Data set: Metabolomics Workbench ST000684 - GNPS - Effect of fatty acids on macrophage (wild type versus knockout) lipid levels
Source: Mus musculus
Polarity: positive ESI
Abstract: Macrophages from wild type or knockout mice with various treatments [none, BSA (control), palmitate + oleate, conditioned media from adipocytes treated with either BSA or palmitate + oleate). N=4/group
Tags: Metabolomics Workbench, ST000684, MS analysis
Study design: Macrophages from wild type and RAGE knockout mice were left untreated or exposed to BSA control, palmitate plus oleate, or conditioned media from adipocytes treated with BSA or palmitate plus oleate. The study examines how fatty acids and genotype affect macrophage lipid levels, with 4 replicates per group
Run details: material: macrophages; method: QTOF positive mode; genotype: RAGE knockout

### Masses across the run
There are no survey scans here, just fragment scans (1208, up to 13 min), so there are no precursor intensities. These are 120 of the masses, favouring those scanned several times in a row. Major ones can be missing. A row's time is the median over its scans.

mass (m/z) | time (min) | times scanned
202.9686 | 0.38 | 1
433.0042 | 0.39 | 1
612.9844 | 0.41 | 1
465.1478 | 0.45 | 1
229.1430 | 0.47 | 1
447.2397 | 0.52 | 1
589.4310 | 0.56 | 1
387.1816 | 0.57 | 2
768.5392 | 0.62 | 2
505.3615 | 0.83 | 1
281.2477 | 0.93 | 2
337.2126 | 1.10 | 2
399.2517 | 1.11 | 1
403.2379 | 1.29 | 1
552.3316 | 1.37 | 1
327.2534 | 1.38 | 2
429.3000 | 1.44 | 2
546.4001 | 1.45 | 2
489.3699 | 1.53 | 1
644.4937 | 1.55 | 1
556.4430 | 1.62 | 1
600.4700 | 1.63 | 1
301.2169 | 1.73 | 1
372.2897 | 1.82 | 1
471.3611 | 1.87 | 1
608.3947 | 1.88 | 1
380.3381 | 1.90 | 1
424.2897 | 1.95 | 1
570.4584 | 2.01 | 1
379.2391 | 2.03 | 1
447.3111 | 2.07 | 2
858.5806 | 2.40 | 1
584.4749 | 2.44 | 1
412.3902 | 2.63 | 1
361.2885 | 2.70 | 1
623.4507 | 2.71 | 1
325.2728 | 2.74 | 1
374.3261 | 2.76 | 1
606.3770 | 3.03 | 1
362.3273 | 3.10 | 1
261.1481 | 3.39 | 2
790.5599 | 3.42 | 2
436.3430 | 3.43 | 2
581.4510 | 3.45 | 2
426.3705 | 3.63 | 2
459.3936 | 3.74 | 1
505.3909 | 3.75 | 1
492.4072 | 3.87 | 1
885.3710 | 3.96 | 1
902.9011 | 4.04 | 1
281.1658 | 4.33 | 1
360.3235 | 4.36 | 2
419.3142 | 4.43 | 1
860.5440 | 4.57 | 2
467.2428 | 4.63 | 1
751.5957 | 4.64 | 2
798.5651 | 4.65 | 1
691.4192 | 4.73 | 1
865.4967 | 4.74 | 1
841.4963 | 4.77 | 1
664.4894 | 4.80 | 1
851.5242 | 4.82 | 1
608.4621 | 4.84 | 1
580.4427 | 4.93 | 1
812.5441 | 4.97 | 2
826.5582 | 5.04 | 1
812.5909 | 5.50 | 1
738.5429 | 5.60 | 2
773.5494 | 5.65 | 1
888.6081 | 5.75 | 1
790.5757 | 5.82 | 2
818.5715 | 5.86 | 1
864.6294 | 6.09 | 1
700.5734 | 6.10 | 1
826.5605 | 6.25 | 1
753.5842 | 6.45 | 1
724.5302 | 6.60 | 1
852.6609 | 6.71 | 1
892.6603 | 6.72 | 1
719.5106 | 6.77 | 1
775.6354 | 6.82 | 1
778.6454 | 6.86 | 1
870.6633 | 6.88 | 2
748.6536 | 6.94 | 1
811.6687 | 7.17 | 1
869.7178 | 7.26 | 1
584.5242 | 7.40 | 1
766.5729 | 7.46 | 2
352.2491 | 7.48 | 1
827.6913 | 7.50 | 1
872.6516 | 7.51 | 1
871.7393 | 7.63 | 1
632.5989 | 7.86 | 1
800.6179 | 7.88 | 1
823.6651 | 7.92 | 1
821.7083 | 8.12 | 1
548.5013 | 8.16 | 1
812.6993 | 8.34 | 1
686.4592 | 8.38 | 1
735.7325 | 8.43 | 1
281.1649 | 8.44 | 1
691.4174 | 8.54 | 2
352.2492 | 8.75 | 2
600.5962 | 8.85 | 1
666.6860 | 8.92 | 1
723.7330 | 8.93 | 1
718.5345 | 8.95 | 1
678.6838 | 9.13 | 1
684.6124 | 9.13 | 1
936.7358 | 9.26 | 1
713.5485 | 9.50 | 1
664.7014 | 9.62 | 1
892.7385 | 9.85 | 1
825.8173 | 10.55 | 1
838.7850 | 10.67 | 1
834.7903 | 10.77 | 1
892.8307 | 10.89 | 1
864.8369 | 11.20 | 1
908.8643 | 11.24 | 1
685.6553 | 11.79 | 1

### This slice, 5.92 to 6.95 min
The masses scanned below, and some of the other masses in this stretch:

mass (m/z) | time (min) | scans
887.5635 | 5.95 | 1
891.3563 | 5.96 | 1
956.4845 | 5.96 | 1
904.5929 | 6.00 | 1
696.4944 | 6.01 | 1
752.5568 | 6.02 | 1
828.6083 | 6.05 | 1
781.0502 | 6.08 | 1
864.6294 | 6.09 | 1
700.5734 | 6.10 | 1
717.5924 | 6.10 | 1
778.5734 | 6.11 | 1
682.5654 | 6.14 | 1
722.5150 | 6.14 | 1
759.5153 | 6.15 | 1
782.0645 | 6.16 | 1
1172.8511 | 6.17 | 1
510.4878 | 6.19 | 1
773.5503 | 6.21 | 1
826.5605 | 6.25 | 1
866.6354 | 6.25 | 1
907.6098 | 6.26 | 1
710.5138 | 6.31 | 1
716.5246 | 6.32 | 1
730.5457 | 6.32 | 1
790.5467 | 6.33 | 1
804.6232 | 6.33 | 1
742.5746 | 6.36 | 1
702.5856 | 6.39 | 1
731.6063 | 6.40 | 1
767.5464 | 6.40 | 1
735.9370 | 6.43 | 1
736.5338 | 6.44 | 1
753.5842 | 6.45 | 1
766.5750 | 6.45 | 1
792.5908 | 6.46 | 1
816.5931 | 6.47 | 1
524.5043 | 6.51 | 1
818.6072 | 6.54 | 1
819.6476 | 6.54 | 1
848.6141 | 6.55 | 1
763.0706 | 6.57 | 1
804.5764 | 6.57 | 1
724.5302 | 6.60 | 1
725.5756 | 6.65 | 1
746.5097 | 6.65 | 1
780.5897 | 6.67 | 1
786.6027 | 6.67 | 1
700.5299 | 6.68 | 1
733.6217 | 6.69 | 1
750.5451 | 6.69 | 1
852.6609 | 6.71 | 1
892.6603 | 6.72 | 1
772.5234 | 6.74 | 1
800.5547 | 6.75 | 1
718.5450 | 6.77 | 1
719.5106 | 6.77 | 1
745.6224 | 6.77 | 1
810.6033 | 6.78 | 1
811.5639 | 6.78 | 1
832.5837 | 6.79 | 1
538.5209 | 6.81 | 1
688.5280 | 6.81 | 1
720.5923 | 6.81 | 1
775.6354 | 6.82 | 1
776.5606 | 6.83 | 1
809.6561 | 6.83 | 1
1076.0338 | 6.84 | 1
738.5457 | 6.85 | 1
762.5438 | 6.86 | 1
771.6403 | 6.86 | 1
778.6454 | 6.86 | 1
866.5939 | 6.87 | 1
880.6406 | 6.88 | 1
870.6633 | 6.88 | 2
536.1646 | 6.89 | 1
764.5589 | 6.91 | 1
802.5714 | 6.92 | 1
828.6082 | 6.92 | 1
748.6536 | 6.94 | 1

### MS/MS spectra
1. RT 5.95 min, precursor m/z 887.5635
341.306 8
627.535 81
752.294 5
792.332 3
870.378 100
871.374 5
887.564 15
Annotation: The ion is C47H84O13P+. Some main peaks are unassigned, so the spectrum may be mixed.

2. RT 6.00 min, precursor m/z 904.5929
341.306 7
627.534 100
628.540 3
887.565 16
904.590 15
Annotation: C47H87NO13P+; most likely C47H83O13P as [M+NH4]+. No structure assigned.
Fragment ions:
- m/z 904.590 C47H87NO13P+ (precursor)
- m/z 887.565 C47H84O13P+
- m/z 627.534 C41H71O4+
- m/z 341.306 C21H41O3+

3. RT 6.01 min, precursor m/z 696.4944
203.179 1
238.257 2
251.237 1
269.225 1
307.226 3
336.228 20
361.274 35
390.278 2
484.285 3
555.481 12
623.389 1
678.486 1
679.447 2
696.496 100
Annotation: Tentatively the lipid PE O-34:5 (C39H70NO7P, [M+H]+).
Fragment ions:
- m/z 696.496 C39H71NO7P+ (precursor)
- m/z 555.481 C37H63O3+
- m/z 484.285 C25H43NO6P+
- m/z 390.278 C20H41NO4P+
- m/z 361.274 C23H37O3+
- m/z 336.228 C16H35NO4P+
- m/z 307.226 C19H31O3+
- m/z 203.179 C15H23+

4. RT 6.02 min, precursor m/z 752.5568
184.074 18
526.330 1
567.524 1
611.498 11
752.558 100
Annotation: C43H79NO7P+; most likely C43H78NO7P as [M+H]+. No structure assigned.
Fragment ions:
- m/z 752.558 C43H79NO7P+ (precursor)
- m/z 526.330 C28H49NO6P+
- m/z 184.074 C5H15NO4P+

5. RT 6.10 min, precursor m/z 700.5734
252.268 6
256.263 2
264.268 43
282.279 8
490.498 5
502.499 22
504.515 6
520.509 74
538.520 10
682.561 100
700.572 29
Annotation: hexosylceramide; HexCer 18:1;O2/16:0; C40H77NO8; [M+H]+.
Fragment ions:
- m/z 700.572 C40H78NO8+ (precursor)
- m/z 682.561 C40H76NO7+
- m/z 538.520 C34H68NO3+
- m/z 520.509 C34H66NO2+
- m/z 504.515 C34H66NO+
- m/z 502.499 C34H64NO+
- m/z 490.498 C33H64NO+
- m/z 282.279 C18H36NO+
- m/z 264.268 C18H34N+
- m/z 252.268 C17H34N+

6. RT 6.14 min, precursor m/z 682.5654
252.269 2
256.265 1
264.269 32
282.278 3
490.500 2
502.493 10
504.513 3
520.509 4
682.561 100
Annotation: Elutes with scan 5, and together they fit one molecule, C40H77NO8, as [M+H]+ there and [M+H-H2O]+ here. Likely the lipid HexCer 34:1;O2 (C40H77NO8, [M+H-H2O]+).
Fragment ions:
- m/z 682.561 C40H76NO7+ (precursor)
- m/z 520.509 C34H66NO2+
- m/z 504.513 C34H66NO+
- m/z 490.500 C33H64NO+
- m/z 282.278 C18H36NO+
- m/z 264.269 C18H34N+
- m/z 252.269 C17H34N+

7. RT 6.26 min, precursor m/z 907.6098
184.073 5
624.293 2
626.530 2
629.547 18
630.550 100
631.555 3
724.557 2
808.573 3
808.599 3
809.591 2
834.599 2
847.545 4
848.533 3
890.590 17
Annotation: Tentatively the lipid PI 38:3 (C47H85O13P, [M+NH4]+). The selected precursor is its M+1 isotope peak.

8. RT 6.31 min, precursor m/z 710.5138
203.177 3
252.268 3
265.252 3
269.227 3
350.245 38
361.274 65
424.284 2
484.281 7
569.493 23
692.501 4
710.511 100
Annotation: Best ion formula, uncertain: C40H73NO7P+.
Fragment ions:
- m/z 710.511 C40H73NO7P+ (precursor)
- m/z 692.501 C40H71NO6P+
- m/z 569.493 C38H65O3+
- m/z 484.281 C25H43NO6P+
- m/z 361.274 C23H37O3+
- m/z 269.227 C20H29+
- m/z 265.252 C18H33O+
- m/z 252.268 C17H34N+

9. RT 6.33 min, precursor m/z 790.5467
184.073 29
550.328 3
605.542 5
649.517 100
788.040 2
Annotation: Best ion formula, uncertain: C45H77NO8P+.

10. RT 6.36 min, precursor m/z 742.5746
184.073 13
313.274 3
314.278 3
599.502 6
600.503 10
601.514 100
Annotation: Likely the lipid PC O-34:3 (C42H80NO7P, [M+H]+). A better scan would help confirm this.
Fragment ions:
- m/z 599.502 C39H67O4+
- m/z 184.073 C5H15NO4P+

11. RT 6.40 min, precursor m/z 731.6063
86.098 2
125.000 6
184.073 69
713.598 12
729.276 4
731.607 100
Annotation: Fragments are those of a sphingomyelin. Mass fits SM 36:1;O2, C41H83N2O6P, as [M+H]+.
Fragment ions:
- m/z 731.607 C41H84N2O6P+ (precursor)
- m/z 713.598 C41H82N2O5P+
- m/z 184.073 C5H15NO4P+
- m/z 125.000 C2H6O4P+

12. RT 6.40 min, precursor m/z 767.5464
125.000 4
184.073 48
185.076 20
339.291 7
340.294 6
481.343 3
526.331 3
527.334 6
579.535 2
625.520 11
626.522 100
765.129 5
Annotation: Best ion formula, uncertain: C43H77NO8P+. The selected precursor is its M+1 isotope peak.

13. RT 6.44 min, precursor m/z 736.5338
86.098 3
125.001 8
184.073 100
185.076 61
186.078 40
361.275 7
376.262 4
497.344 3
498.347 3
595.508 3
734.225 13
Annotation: C42H75NO7P+; most likely C42H74NO7P as [M+H]+. No structure assigned.

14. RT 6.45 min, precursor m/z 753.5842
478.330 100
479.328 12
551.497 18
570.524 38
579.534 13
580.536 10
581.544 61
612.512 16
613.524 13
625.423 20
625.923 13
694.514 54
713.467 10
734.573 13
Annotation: Elutes with scan 11, and the two masses fit one molecule, C41H83N2O6P, as [M+H]+ there and [M+Na]+ here. Likely the lipid SM 36:1;O2 (C41H83N2O6P, [M+Na]+). A better scan would help confirm this.
Fragment ions:
- m/z 694.514 C38H74NNaO6P+
- m/z 479.328 C26H49NaO4P+

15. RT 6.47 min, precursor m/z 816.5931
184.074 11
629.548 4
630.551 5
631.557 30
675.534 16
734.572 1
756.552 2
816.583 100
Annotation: Best ion formula, uncertain: C48H83NO7P+. A better scan would help confirm this.
Fragment ions:
- m/z 816.583 C48H83NO7P+ (precursor)
- m/z 629.548 C41H73O4+
- m/z 184.074 C5H15NO4P+

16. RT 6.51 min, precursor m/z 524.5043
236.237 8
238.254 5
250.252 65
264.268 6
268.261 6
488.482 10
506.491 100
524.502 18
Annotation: Tentatively the lipid Cer 33:1;O2 (C33H65NO3, [M+H]+).
Fragment ions:
- m/z 524.502 C33H66NO3+ (precursor)
- m/z 506.491 C33H64NO2+
- m/z 488.482 C33H62NO+
- m/z 264.268 C18H34N+
- m/z 250.252 C17H32N+
- m/z 238.254 C16H32N+
- m/z 236.237 C16H30N+

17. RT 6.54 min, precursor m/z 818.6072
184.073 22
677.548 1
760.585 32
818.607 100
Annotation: Best ion formula, uncertain: C48H85NO7P+.

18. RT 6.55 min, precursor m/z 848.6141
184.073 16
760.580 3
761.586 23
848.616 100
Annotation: C49H87NO8P+; most likely C49H86NO8P as [M+H]+. No structure assigned.
Fragment ions:
- m/z 848.616 C49H87NO8P+ (precursor)
- m/z 761.586 C46H82O6P+
- m/z 184.073 C5H15NO4P+

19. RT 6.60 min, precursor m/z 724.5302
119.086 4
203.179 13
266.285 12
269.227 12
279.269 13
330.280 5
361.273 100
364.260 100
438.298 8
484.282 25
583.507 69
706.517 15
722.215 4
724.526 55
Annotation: Tentatively the lipid PE O-36:5 (C41H74NO7P, [M+H]+).
Fragment ions:
- m/z 724.526 C41H75NO7P+ (precursor)
- m/z 706.517 C41H73NO6P+
- m/z 583.507 C39H67O3+
- m/z 484.282 C25H43NO6P+
- m/z 438.298 C21H45NO6P+
- m/z 364.260 C18H39NO4P+
- m/z 361.273 C23H37O3+
- m/z 330.280 C22H36NO+
- m/z 279.269 C19H35O+
- m/z 269.227 C20H29+
- m/z 266.285 C18H36N+
- m/z 203.179 C15H23+
- m/z 119.086 C9H11+

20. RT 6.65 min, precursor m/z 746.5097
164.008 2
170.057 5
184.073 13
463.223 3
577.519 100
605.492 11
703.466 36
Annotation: Elutes with scan 19, and together they fit one molecule, C41H74NO7P, as [M+H]+ there and [M+Na]+ here. So this ion is probably C41H74NNaO7P+.
Fragment ions:
- m/z 703.466 C39H69NaO7P+

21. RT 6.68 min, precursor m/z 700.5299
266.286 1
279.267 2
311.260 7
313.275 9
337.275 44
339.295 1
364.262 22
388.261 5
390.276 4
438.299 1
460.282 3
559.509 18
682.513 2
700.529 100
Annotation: Tentatively the lipid PE O-34:3 (C39H74NO7P, [M+H]+).
Fragment ions:
- m/z 700.529 C39H75NO7P+ (precursor)
- m/z 559.509 C37H67O3+
- m/z 460.282 C23H43NO6P+
- m/z 390.276 C20H41NO4P+
- m/z 388.261 C20H39NO4P+
- m/z 337.275 C21H37O3+
- m/z 313.275 C19H37O3+

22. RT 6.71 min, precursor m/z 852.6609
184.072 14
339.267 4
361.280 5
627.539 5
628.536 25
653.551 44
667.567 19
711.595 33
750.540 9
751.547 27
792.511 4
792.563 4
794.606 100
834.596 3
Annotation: Best ion formula, uncertain: C48H91N3O7P+. Another ion of the same compound would help confirm this.
Fragment ions:
- m/z 794.606 C46H85NO7P+
- m/z 750.540 C43H77NO7P+

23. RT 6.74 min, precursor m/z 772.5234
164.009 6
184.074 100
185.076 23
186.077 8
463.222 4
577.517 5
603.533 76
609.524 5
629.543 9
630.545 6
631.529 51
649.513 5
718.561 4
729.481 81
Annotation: Best ion formula, uncertain: C43H76NNaO7P+. A better scan would help confirm this.
Fragment ions:
- m/z 729.481 C41H71NaO7P+
- m/z 164.009 C2H8NNaO4P+

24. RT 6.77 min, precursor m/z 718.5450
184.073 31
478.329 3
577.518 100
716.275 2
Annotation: Best ion formula, uncertain: C39H77NO8P+.
Fragment ions:
- m/z 577.518 C37H69O4+
- m/z 184.073 C5H15NO4P+

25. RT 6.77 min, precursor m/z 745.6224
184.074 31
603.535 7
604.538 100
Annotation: The ion is C42H86N2O6P+.

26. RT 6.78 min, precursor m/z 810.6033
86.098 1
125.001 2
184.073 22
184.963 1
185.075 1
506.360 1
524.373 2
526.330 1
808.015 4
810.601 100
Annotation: Fragments are those of a phosphatidylcholine. Mass fits PC 38:4, C46H84NO8P, as [M+H]+. Sum composition; the individual chains are not resolved.
Fragment ions:
- m/z 810.601 C46H85NO8P+ (precursor)
- m/z 524.373 C26H55NO7P+
- m/z 184.073 C5H15NO4P+
- m/z 125.001 C2H6O4P+

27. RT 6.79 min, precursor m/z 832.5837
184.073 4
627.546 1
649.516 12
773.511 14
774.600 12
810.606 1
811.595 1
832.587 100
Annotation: Comes out with scan 26, and the two masses fit one molecule, C46H84NO8P, as [M+H]+ there and [M+Na]+ here. So this ion is probably C46H84NNaO8P+.
Fragment ions:
- m/z 832.587 C46H84NNaO8P+ (precursor)
- m/z 773.511 C43H75NaO8P+

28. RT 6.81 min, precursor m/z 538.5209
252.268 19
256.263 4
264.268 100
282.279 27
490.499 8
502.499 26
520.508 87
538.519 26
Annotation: The fragments point to ceramide: Cer 18:1;O2/16:0, C34H67NO3, [M+H]+.
Fragment ions:
- m/z 538.519 C34H68NO3+ (precursor)
- m/z 520.508 C34H66NO2+
- m/z 502.499 C34H64NO+
- m/z 490.499 C33H64NO+
- m/z 282.279 C18H36NO+
- m/z 264.268 C18H34N+
- m/z 256.263 C16H34NO+
- m/z 252.268 C17H34N+

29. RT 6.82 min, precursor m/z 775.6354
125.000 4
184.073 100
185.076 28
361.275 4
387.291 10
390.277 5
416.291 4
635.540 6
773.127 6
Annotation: Likely the lipid SM 38:1;O3 (C43H88N2O7P, [M]+).
Fragment ions:
- m/z 635.540 C36H76O6P+
- m/z 184.073 C5H15NO4P+

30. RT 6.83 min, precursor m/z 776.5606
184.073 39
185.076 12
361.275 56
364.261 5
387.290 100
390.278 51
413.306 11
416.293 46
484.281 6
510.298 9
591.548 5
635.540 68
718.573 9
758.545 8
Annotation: The ion is C45H79NO7P+.
Fragment ions:
- m/z 758.545 C45H77NO6P+
- m/z 635.540 C43H71O3+
- m/z 510.298 C27H45NO6P+
- m/z 484.281 C25H43NO6P+
- m/z 413.306 C27H41O3+
- m/z 387.290 C25H39O3+
- m/z 361.275 C23H37O3+
- m/z 184.073 C5H15NO4P+

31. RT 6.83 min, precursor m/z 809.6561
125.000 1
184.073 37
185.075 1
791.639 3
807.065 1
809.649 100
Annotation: C47H90N2O6P+; most likely C47H89N2O6P as [M+H]+. No structure assigned.
Fragment ions:
- m/z 809.649 C47H90N2O6P+ (precursor)
- m/z 791.639 C47H88N2O5P+
- m/z 184.073 C5H15NO4P+

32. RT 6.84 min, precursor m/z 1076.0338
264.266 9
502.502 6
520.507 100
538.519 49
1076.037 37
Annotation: Appears at about the same time as scan 28, and the two masses fit one molecule, C34H67NO3, as [M+H]+ there and [2M+H]+ here. The ion is then C68H135N2O6+.

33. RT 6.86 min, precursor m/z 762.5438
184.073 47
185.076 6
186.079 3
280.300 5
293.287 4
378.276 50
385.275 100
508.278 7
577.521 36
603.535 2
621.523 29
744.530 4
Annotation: The ion is C44H77NO7P+.
Fragment ions:
- m/z 621.523 C42H69O3+
- m/z 508.278 C27H43NO6P+
- m/z 385.275 C25H37O3+
- m/z 280.300 C19H38N+
- m/z 184.073 C5H15NO4P+

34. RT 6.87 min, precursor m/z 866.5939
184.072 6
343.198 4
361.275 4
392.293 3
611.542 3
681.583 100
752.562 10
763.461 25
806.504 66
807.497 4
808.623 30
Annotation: Level 3: PS 42:5 | C48H84NO10P | [M+H]+.
Fragment ions:
- m/z 361.275 C23H37O3+

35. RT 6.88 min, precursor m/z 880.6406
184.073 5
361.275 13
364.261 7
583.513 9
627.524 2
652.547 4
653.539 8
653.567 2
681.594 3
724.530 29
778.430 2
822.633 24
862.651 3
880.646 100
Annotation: Best ion formula, uncertain: C48H92NNaO9P+. Another ion of the same compound would help confirm this.
Fragment ions:
- m/z 880.646 C48H92NNaO9P+ (precursor)
- m/z 361.275 C23H37O3+

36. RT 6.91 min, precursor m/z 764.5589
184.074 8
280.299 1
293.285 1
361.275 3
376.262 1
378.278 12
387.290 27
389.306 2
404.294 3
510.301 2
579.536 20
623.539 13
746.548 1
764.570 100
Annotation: The ion is C44H79NO7P+.
Fragment ions:
- m/z 746.548 C44H77NO6P+
- m/z 623.539 C42H71O3+
- m/z 579.536 C37H71O4+
- m/z 510.301 C27H45NO6P+
- m/z 389.306 C25H41O3+
- m/z 387.290 C25H39O3+
- m/z 361.275 C23H37O3+
- m/z 184.074 C5H15NO4P+

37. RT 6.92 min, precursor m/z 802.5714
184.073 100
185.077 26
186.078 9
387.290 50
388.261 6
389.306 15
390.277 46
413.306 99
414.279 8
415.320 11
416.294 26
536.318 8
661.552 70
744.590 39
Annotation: The ion is C47H81NO7P+.
Fragment ions:
- m/z 415.320 C27H43O3+
- m/z 389.306 C25H41O3+
- m/z 387.290 C25H39O3+
- m/z 184.073 C5H15NO4P+

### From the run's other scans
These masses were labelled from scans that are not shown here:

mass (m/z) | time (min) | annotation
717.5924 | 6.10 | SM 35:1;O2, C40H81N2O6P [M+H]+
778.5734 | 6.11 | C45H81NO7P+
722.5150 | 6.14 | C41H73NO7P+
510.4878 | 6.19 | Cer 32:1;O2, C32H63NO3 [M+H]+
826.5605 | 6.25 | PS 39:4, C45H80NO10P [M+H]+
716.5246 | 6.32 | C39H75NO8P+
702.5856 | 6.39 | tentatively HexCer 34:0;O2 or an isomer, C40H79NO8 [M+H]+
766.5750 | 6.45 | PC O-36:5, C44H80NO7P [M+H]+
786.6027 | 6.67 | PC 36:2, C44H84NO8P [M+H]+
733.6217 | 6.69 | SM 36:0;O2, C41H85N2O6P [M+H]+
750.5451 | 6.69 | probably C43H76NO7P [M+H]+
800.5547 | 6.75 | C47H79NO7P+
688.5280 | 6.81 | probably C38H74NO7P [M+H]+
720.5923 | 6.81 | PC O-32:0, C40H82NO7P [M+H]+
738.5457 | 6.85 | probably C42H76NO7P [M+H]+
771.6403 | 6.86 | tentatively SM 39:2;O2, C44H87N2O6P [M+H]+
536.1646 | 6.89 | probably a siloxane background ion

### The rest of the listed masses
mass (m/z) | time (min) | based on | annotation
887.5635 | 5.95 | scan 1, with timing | probably [M+H]+ of the molecule that gives 904.5929 (C47H83O13P)
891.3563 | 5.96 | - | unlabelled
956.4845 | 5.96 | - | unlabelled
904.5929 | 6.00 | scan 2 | probably C47H83O13P [M+NH4]+
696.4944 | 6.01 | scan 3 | tentatively PE O-34:5, C39H70NO7P [M+H]+
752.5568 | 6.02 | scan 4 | probably C43H78NO7P [M+H]+
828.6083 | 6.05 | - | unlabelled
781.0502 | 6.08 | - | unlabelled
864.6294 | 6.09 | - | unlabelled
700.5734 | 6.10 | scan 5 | HexCer 18:1;O2/16:0, C40H77NO8 [M+H]+
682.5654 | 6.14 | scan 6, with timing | probably [M+H-H2O]+ of the molecule that gives 700.5734 (HexCer 18:1;O2/16:0)
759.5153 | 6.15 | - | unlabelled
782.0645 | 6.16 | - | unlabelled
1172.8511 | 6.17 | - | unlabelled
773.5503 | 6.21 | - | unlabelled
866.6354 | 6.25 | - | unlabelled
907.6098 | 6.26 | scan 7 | perhaps an isotope peak of C47H89NO13P+
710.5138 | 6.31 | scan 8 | tentatively C40H73NO7P+
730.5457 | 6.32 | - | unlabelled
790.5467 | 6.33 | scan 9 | tentatively C45H77NO8P+
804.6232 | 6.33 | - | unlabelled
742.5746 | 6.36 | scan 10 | likely PC O-34:3, C42H80NO7P [M+H]+
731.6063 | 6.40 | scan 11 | SM 36:1;O2, C41H83N2O6P [M+H]+
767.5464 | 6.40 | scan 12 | perhaps an isotope peak of C43H77NO8P+
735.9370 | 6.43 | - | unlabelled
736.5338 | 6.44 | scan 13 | probably C42H74NO7P [M+H]+
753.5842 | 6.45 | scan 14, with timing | probably [M+Na]+ of the molecule that gives 731.6063 (SM 36:1;O2)
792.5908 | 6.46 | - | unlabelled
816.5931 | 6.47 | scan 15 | tentatively C48H83NO7P+
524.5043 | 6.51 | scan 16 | tentatively Cer 33:1;O2, C33H65NO3 [M+H]+
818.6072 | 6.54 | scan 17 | tentatively C48H85NO7P+
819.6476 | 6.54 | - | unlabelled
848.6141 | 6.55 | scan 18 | probably C49H86NO8P [M+H]+
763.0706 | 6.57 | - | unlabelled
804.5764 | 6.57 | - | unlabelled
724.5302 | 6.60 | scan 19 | tentatively PE O-36:5, C41H74NO7P [M+H]+
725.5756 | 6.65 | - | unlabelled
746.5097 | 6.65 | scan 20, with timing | probably [M+Na]+ of the molecule that gives 724.5302 (tentatively PE O-36:5)
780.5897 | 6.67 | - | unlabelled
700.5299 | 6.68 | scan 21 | tentatively PE O-34:3, C39H74NO7P [M+H]+
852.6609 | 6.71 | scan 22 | tentatively C48H91N3O7P+
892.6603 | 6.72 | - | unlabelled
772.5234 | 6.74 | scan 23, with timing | probably [M+Na]+ of the molecule that gives 750.5451 (C43H76NO7P)
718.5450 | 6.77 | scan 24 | tentatively C39H77NO8P+
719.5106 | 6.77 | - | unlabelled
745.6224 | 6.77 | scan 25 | probably C42H86N2O6P+
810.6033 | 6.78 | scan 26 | PC 38:4, C46H84NO8P [M+H]+
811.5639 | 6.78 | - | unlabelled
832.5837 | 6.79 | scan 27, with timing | probably [M+Na]+ of the molecule that gives 810.6033 (PC 38:4)
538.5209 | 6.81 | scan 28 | Cer 18:1;O2/16:0, C34H67NO3 [M+H]+
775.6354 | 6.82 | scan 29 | likely SM 38:1;O3, C43H88N2O7P [M]+
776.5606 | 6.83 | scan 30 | C45H79NO7P+
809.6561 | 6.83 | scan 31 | probably C47H89N2O6P [M+H]+
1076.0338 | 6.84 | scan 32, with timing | probably [2M+H]+ of the molecule that gives 538.5209 (Cer 18:1;O2/16:0)
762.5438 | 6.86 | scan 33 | C44H77NO7P+
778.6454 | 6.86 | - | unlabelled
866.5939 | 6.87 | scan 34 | PS 42:5, C48H84NO10P [M+H]+
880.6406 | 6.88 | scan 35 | tentatively C48H92NNaO9P+
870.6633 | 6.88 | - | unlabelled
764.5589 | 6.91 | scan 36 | C44H79NO7P+
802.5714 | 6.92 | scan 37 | C47H81NO7P+
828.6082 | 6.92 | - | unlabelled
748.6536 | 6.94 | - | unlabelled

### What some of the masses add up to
- At 6.00 min, 2 masses probably come from one molecule, C47H83O13P: 904.5929 [M+NH4]+ and 887.5635 [M+H]+.
- At 6.10 min, 2 masses probably come from one molecule, HexCer 18:1;O2/16:0 (C40H77NO8): 700.5734 [M+H]+ and 682.5654 [M+H-H2O]+.
- At 6.40 min, 2 masses probably come from one molecule, SM 36:1;O2 (C41H83N2O6P): 731.6063 [M+H]+ and 753.5842 [M+Na]+.
- At 6.60 min, 2 masses probably come from one molecule, tentatively PE O-36:5 (C41H74NO7P): 724.5302 [M+H]+ and 746.5097 [M+Na]+.
- At 6.69 min, 2 masses probably come from one molecule, C43H76NO7P: 750.5451 [M+H]+ and 772.5234 [M+Na]+.
- At 6.78 min, 2 masses probably come from one molecule, PC 38:4 (C46H84NO8P): 810.6033 [M+H]+ and 832.5837 [M+Na]+.
- At 6.81 min, 2 masses probably come from one molecule, Cer 18:1;O2/16:0 (C34H67NO3): 538.5209 [M+H]+ and 1076.0338 [2M+H]+.